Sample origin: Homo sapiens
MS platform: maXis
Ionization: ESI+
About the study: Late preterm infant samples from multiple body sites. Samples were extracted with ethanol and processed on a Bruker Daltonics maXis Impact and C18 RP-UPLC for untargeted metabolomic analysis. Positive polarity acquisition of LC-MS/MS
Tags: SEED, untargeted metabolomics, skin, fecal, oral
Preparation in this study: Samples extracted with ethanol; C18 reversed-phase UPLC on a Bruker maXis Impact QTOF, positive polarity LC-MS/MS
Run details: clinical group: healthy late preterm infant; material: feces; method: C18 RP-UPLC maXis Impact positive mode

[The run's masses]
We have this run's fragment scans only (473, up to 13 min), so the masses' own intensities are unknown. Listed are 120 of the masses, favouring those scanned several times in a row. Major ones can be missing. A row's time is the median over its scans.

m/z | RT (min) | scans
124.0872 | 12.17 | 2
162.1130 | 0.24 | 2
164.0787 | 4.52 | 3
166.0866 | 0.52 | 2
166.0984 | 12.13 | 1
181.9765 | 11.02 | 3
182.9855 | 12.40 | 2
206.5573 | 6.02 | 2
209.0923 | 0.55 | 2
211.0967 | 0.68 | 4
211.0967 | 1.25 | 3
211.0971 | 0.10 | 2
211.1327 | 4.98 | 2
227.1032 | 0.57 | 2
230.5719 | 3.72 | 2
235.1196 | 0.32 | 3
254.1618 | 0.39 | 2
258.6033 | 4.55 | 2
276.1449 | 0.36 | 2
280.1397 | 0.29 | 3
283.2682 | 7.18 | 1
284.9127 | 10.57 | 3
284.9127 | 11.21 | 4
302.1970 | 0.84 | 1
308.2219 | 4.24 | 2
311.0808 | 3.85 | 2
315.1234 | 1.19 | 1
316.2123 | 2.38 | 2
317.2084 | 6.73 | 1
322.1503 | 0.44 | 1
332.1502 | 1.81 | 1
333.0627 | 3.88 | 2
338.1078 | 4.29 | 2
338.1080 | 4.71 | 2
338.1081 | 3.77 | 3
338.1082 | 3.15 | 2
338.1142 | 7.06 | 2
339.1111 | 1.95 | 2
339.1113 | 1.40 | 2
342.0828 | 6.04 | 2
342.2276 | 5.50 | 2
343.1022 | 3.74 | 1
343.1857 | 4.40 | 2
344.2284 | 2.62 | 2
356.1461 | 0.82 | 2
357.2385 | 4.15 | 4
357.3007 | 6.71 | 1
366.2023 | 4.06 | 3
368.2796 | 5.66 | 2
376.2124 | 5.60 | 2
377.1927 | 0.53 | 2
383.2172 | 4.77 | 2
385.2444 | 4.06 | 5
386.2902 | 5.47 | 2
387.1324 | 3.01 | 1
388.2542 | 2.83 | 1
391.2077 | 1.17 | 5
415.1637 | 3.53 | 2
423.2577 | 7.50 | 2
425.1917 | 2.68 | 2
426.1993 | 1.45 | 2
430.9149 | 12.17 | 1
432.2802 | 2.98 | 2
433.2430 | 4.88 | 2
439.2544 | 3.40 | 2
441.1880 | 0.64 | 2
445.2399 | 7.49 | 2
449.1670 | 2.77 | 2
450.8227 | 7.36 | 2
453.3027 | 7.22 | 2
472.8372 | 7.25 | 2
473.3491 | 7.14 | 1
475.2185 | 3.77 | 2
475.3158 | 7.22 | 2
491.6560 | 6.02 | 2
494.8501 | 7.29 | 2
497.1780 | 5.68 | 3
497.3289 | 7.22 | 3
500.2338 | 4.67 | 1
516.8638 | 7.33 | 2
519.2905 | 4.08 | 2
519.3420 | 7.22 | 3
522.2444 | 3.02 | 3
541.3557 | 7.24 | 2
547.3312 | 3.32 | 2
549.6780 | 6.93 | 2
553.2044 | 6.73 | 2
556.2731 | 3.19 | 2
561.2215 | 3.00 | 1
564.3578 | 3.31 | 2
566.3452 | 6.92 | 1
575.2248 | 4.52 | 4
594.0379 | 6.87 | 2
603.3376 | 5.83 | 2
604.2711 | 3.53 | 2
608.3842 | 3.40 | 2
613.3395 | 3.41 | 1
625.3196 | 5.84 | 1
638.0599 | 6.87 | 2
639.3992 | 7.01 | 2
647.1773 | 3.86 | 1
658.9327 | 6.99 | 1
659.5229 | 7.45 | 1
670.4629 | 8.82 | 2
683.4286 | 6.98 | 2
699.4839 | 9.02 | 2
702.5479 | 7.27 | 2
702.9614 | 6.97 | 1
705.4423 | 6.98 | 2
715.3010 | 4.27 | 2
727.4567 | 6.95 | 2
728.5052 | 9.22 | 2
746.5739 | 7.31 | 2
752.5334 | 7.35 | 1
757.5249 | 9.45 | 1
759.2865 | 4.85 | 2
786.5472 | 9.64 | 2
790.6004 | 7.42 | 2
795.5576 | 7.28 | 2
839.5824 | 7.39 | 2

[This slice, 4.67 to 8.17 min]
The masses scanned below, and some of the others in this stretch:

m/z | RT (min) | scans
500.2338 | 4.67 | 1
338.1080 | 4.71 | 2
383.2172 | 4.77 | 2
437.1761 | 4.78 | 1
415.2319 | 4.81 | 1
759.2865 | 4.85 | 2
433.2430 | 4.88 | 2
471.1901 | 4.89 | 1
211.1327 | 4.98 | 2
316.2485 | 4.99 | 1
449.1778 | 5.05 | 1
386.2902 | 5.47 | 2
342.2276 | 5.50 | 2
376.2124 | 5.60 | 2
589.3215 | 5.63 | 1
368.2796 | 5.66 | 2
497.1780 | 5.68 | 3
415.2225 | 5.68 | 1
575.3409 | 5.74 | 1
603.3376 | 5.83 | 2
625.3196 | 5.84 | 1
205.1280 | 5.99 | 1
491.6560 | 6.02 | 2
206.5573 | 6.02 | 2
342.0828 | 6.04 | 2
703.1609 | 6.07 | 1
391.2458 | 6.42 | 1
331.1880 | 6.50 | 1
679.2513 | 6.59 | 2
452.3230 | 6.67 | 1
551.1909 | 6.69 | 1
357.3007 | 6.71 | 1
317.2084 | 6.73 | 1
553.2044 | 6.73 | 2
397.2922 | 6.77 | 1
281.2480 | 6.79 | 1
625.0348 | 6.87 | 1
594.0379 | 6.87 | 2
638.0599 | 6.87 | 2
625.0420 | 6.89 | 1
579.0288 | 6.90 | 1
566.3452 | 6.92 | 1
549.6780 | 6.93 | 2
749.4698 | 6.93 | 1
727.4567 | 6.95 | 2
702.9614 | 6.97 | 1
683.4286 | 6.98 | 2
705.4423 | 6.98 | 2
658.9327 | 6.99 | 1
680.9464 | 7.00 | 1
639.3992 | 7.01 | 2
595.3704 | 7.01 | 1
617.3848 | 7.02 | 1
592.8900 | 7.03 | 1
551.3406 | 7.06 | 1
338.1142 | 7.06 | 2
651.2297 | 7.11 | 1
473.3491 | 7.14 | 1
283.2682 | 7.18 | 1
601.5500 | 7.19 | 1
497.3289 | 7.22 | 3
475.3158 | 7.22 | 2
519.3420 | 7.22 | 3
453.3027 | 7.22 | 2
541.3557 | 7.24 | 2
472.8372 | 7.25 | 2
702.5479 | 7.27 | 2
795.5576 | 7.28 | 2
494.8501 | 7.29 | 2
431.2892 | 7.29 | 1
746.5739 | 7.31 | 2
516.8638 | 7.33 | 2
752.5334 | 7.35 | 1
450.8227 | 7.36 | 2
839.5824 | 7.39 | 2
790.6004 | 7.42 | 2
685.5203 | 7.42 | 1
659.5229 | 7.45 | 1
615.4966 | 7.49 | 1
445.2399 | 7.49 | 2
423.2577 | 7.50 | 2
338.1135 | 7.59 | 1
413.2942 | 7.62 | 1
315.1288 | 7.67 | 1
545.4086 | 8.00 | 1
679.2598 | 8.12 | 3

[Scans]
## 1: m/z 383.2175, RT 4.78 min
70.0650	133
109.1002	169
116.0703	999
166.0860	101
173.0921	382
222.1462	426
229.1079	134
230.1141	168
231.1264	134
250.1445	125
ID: Likely formula C19H30N2O6 ([M+H]+, ion C19H31N2O6+).
Peak assignments:
  250.1445 C14H20NO3+
  229.1079 C11H17O5+
  173.0921 C7H13N2O3+
  166.0860 C9H12NO2+
  116.0703 C5H10NO2+
  109.1002 C8H13+
  70.0650 C4H8N+

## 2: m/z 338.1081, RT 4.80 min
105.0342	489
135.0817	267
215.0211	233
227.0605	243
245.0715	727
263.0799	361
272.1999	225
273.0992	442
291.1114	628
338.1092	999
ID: Best ion formula, uncertain: C18H18NaO5+. The selected precursor is its M+1 isotope peak.

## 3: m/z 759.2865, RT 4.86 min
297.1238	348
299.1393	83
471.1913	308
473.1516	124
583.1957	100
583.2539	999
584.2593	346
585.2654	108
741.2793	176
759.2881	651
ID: Likely formula C39H42N4O12 ([M+H]+, ion C39H43N4O12+).
Peak assignments:
  759.2881 C39H43N4O12+ precursor
  741.2793 C39H41N4O11+ loss of H2O
  299.1393 C17H19N2O3+
  297.1238 C17H17N2O3+

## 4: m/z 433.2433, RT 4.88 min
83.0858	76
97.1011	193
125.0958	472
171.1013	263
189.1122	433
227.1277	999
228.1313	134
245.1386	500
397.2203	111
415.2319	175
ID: Best ion formula, uncertain: C21H37O9+.
Peak assignments:
  415.2319 C21H35O8+ loss of H2O
  397.2203 C21H33O7+ loss of 2 H2O
  245.1386 C12H21O5+
  227.1277 C12H19O4+
  189.1122 C9H17O4+
  171.1013 C9H15O3+
  125.0958 C8H13O+
  97.1011 C7H13+
  83.0858 C6H11+

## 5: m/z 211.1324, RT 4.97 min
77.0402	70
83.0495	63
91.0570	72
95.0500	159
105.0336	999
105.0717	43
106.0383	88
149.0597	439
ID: Likely formula C12H18O3 ([M+H]+, ion C12H19O3+).
Peak assignments:
  149.0597 C9H9O2+
  105.0717 C8H9+
  105.0336 C7H5O+
  95.0500 C6H7O+
  83.0495 C5H7O+
  77.0402 C6H5+

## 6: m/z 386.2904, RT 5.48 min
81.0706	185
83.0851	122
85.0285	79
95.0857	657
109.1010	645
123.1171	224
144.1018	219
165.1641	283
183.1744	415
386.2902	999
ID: Likely formula C21H39NO5 ([M+H]+, ion C21H40NO5+).
Peak assignments:
  386.2902 C21H40NO5+ precursor
  183.1744 C12H23O+
  165.1641 C12H21+
  144.1018 C7H14NO2+
  123.1171 C9H15+
  109.1010 C8H13+
  95.0857 C7H11+
  85.0285 C4H5O2+
  83.0851 C6H11+
  81.0706 C6H9+

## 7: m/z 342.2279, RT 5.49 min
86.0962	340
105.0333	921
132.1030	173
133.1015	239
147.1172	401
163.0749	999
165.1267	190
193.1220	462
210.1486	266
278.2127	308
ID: Best ion formula, uncertain: C18H32NO5+.
Peak assignments:
  278.2127 C17H28NO2+ loss of CH2O2 + H2O
  210.1486 C12H20NO2+
  193.1220 C12H17O2+
  165.1267 C11H17O+
  163.0749 C10H11O2+
  147.1172 C11H15+
  133.1015 C10H13+
  132.1030 C6H14NO2+
  105.0333 C7H5O+
  86.0962 C5H12N+

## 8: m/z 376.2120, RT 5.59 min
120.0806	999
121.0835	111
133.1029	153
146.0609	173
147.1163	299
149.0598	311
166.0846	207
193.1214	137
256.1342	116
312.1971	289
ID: Likely formula C21H29NO5 ([M+H]+, ion C21H30NO5+). Likely class: Carboxylic acids and derivatives.
Peak assignments:
  312.1971 C20H26NO2+ loss of CH2O2 + H2O
  256.1342 C16H18NO2+
  193.1214 C12H17O2+
  166.0846 C9H12NO2+
  149.0598 C9H9O2+
  147.1163 C11H15+
  146.0609 C9H8NO+
  133.1029 C10H13+
  120.0806 C8H10N+

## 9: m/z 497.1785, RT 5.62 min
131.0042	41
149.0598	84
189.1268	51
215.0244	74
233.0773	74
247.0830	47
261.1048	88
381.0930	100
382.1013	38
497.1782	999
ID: Likely formula C25H30O9 ([M+Na]+, ion C25H30NaO9+). Likely class: Benzene and substituted derivatives.
Peak assignments:
  497.1782 C25H30NaO9+ precursor
  381.0930 C19H18NaO7+
  247.0830 C10H15O7+
  233.0773 C11H14NaO4+
  149.0598 C9H9O2+

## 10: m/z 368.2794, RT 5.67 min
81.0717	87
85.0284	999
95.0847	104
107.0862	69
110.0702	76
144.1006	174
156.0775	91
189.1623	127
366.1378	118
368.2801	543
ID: acylcarnitine; CAR 14:2; C21H37NO4; [M+H]+.
Peak assignments:
  368.2801 C21H38NO4+ precursor
  189.1623 C14H21+
  144.1006 C7H14NO2+
  107.0862 C8H11+
  95.0847 C7H11+
  85.0284 C4H5O2+
  81.0717 C6H9+

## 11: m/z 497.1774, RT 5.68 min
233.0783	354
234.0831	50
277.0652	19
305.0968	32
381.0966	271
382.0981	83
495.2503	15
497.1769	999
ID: Likely formula C25H30O9 ([M+Na]+, ion C25H30NaO9+).
Peak assignments:
  497.1769 C25H30NaO9+ precursor
  381.0966 C19H18NaO7+
  305.0968 C14H18NaO6+
  277.0652 C12H14NaO6+

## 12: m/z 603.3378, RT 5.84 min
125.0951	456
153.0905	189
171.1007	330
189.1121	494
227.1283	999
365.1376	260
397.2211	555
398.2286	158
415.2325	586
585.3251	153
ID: Best ion formula, uncertain: C30H51O12+.
Peak assignments:
  585.3251 C30H49O11+ loss of H2O
  415.2325 C21H35O8+
  397.2211 C21H33O7+
  227.1283 C12H19O4+
  189.1121 C9H17O4+
  171.1007 C9H15O3+
  153.0905 C9H13O2+
  125.0951 C8H13O+

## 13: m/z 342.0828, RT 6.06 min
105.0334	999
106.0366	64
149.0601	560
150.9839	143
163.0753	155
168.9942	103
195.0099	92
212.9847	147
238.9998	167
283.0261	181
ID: Likely calcium adduct ion: CaC17H19N2OCl+.

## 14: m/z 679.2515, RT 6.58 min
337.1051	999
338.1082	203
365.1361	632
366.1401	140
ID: Likely formula C19H20O5 ([2M+Na]+, ion C38H40NaO10+). Another ion of the same compound would help confirm this.

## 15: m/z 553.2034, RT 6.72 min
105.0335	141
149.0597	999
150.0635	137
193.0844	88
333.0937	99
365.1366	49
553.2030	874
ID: Likely formula C28H34O10 ([M+Na]+, ion C28H34NaO10+).
Peak assignments:
  553.2030 C28H34NaO10+ precursor
  149.0597 C9H9O2+
  105.0335 C7H5O+

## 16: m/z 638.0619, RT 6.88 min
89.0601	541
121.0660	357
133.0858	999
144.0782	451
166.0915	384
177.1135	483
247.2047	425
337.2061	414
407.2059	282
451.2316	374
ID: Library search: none. No formula scored well. Fragments with one fitting formula: 89.0601 C4H9O2+.

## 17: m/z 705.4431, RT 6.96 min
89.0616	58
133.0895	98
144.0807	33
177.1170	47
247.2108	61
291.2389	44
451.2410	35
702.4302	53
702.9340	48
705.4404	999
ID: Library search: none. No formula scored well.

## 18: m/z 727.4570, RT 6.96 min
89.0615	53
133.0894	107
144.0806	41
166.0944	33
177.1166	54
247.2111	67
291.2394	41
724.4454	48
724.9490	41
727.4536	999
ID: Best ion formula, uncertain: C37H68NaO12+. Another ion of the same compound would help confirm this.

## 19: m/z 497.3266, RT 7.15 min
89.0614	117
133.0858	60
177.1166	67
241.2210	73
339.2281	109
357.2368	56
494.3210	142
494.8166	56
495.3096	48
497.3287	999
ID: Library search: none. No formula scored well. Fragments with one fitting formula: 89.0614 C4H9O2+.

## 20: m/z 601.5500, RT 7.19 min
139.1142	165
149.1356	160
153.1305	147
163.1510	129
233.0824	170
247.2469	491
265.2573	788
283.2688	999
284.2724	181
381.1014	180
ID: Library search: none. No formula scored well.

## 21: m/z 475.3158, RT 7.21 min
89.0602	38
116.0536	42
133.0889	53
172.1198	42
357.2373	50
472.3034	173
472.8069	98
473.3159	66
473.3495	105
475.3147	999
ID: Best ion formula, uncertain: C27H43N2O5+. This spectrum alone may not be enough to confirm it.

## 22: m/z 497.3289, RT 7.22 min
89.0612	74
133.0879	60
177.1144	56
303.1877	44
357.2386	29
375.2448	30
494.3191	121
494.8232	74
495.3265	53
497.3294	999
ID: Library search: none. No formula scored well. Fragments with one fitting formula: 89.0612 C4H9O2+.

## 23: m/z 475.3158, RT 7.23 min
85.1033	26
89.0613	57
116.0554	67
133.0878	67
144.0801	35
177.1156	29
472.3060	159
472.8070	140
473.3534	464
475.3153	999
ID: Best ion formula, uncertain: C27H43N2O5+. This spectrum alone may not be enough to confirm it.

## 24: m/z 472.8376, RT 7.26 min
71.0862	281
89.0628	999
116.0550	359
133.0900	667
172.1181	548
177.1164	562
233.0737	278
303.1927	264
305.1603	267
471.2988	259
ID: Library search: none. No formula scored well. Fragments with one fitting formula: 71.0862 C5H11+.

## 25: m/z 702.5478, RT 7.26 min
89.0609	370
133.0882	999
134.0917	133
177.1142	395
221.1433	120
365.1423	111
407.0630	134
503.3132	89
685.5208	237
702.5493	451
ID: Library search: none. No formula scored well. Losses from the precursor: NH3 to 685.5208. Fragments with one fitting formula: 89.0609 C4H9O2+.

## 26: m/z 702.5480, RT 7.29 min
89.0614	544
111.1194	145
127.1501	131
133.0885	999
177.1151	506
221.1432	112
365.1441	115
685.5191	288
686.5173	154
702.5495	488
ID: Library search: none. Formula candidates: C39H76NO9+, score 0.29. Losses from the precursor: NH3 to 685.5191. Fragments with one fitting formula: 89.0614 C4H9O2+.

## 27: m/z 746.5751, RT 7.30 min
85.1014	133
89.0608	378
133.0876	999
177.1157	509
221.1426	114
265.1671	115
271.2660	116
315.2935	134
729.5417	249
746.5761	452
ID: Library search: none. Formula candidates: C41H80NO10+, score 0.19. Losses from the precursor: NH3 to 729.5417. Fragments with one fitting formula: 89.0608 C4H9O2+, 85.1014 C6H13+.

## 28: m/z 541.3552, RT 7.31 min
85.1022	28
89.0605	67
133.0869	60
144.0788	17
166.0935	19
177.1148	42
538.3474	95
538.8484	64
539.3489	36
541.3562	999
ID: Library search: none. No formula scored well. Fragments with one fitting formula: 89.0605 C4H9O2+, 85.1022 C6H13+.

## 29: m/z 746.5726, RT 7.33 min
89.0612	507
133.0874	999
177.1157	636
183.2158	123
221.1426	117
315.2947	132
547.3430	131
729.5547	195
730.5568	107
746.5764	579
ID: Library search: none. No formula scored well. Fragments with one fitting formula: 89.0612 C4H9O2+.

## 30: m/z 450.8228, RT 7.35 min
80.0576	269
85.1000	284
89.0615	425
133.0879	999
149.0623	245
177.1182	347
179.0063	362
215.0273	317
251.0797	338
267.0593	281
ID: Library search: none. No formula scored well. Fragments with one fitting formula: 89.0615 C4H9O2+, 85.1000 C6H13+.

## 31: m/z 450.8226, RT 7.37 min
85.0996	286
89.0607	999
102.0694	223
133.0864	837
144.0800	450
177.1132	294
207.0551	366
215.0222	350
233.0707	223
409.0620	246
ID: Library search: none. No formula scored well. Fragments with one fitting formula: 89.0607 C4H9O2+, 85.0996 C6H13+.

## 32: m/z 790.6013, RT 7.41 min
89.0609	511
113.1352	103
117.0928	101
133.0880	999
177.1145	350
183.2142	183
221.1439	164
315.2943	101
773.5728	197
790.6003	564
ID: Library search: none. No formula scored well. Losses from the precursor: NH3 to 773.5728. Fragments with one fitting formula: 117.0928 C6H13O2+, 89.0609 C4H9O2+.

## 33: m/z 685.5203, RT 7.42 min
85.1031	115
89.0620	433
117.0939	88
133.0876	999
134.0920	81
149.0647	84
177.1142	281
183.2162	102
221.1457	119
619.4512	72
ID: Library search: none. No formula scored well. Fragments with one fitting formula: 85.1031 C6H13+.

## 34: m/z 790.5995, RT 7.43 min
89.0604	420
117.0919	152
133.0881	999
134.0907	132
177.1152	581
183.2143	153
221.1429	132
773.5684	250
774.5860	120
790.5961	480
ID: Composition C39H84NO14+; not identified further. A better scan would help confirm this.
Peak assignments:
  790.5961 C39H84NO14+ precursor
  773.5684 C39H81O14+ loss of NH3
  117.0919 C6H13O2+
  89.0604 C4H9O2+

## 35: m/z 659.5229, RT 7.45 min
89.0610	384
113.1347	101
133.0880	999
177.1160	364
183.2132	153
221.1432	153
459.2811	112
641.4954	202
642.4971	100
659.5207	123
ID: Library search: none. No formula scored well. Fragments with one fitting formula: 89.0610 C4H9O2+.

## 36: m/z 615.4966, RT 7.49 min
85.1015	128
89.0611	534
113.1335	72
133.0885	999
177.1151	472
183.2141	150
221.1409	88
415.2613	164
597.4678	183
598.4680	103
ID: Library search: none. No formula scored well. Losses from the precursor: NH3 to 598.4680. Fragments with one fitting formula: 113.1335 C8H17+, 89.0611 C4H9O2+, 85.1015 C6H13+.

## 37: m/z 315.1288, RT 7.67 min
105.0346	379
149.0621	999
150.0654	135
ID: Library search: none. Formula candidates: C16H19N4OS+, score 0.31.

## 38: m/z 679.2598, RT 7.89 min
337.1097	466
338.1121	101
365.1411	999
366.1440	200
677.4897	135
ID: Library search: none. Formula candidates: C33H43O15+, score 0.40; C31H44NaO15+, score 0.08.

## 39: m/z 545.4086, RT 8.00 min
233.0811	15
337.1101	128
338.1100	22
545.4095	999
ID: Best ion formula, uncertain: C28H58NaO8+. Another ion of the same compound would help confirm this.

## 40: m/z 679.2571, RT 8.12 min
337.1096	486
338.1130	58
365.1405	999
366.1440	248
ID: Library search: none. Formula candidates: C33H43O15+, score 0.28; C40H39O10+, score 0.10.

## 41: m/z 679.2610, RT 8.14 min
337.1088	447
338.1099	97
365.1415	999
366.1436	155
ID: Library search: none. Formula candidates: C33H43O15+, score 0.42.

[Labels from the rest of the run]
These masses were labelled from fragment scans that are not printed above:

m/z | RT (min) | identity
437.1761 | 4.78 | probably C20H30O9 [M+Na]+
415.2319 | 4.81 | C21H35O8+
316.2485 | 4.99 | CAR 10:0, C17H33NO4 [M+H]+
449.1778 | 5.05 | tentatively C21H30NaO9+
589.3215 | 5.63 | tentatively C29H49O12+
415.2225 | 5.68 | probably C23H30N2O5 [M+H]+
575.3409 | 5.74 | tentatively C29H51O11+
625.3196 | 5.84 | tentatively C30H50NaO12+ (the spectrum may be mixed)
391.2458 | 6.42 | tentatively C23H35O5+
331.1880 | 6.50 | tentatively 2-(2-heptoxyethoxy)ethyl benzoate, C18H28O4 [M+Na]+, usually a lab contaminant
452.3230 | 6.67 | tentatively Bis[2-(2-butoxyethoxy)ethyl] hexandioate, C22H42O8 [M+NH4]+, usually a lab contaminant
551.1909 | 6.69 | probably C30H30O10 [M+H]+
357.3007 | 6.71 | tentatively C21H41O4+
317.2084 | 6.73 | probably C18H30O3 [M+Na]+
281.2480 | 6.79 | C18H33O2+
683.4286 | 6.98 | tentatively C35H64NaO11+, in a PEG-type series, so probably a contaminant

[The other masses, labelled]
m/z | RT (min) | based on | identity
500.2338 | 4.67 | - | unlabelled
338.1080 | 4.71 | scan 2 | perhaps an isotope peak of C18H18NaO5+
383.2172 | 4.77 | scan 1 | probably C19H30N2O6 [M+H]+
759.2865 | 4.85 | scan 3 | probably C39H42N4O12 [M+H]+
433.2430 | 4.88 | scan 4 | tentatively C21H37O9+
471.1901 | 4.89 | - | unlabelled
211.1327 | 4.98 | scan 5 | probably C12H18O3 [M+H]+
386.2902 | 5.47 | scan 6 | probably C21H39NO5 [M+H]+
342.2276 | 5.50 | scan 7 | tentatively C18H32NO5+
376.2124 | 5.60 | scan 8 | probably C21H29NO5 [M+H]+
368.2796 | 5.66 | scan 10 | CAR 14:2, C21H37NO4 [M+H]+
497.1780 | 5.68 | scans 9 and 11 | probably C25H30O9 [M+Na]+
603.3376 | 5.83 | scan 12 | tentatively C30H51O12+
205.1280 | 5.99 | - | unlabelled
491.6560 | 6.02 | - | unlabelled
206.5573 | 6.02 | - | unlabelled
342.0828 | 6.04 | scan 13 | probably a calcium adduct ion
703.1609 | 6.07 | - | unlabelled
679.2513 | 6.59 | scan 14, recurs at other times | probably C19H20O5 [2M+Na]+ (perhaps background, or a peak's tail)
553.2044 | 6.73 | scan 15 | probably C28H34O10 [M+Na]+
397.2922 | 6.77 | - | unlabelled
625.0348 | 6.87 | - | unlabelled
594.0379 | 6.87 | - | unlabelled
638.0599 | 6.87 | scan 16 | unlabelled
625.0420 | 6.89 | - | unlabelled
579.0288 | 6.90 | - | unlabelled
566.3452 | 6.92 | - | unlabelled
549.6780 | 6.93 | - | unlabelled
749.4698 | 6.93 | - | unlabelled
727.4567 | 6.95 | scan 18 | tentatively C37H68NaO12+, in a PEG-type series, so probably a contaminant
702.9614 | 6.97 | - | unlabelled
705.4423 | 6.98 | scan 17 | unlabelled
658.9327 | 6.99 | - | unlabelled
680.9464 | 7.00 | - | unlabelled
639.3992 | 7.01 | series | likely a PEG-type polymer or detergent, one of a series 44.026 Da apart in neutral mass
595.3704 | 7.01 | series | likely a PEG-type polymer or detergent, one of a series 44.026 Da apart in neutral mass
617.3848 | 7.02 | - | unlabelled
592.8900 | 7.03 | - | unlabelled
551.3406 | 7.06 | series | likely a PEG-type polymer or detergent, one of a series 44.026 Da apart in neutral mass
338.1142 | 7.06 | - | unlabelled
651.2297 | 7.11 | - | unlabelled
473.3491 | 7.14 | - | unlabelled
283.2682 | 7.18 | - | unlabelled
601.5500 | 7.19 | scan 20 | unlabelled
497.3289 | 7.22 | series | likely a PEG-type polymer or detergent, one of a series 44.026 Da apart in neutral mass
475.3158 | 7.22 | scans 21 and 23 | tentatively C27H43N2O5+
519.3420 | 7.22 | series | likely a PEG-type polymer or detergent, one of a series 44.026 Da apart in neutral mass
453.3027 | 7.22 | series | likely a PEG-type polymer or detergent, one of a series 44.026 Da apart in neutral mass
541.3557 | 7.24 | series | likely a PEG-type polymer or detergent, one of a series 44.026 Da apart in neutral mass
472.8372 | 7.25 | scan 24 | unlabelled
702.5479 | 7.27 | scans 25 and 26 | unlabelled
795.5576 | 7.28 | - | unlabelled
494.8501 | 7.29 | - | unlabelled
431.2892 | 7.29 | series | likely a PEG-type polymer or detergent, one of a series 44.026 Da apart in neutral mass
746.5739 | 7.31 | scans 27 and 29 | unlabelled
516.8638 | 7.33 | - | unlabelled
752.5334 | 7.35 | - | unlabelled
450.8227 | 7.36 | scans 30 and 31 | unlabelled
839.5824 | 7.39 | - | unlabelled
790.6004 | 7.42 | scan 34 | probably C39H84NO14+
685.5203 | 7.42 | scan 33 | unlabelled
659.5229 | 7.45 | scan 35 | unlabelled
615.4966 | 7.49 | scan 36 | unlabelled
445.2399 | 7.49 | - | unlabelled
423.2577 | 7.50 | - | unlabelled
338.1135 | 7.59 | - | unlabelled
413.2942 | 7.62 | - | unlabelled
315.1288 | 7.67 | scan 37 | unlabelled
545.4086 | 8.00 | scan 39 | tentatively C28H58NaO8+
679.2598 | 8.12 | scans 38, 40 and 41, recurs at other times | unlabelled (perhaps background, or a peak's tail)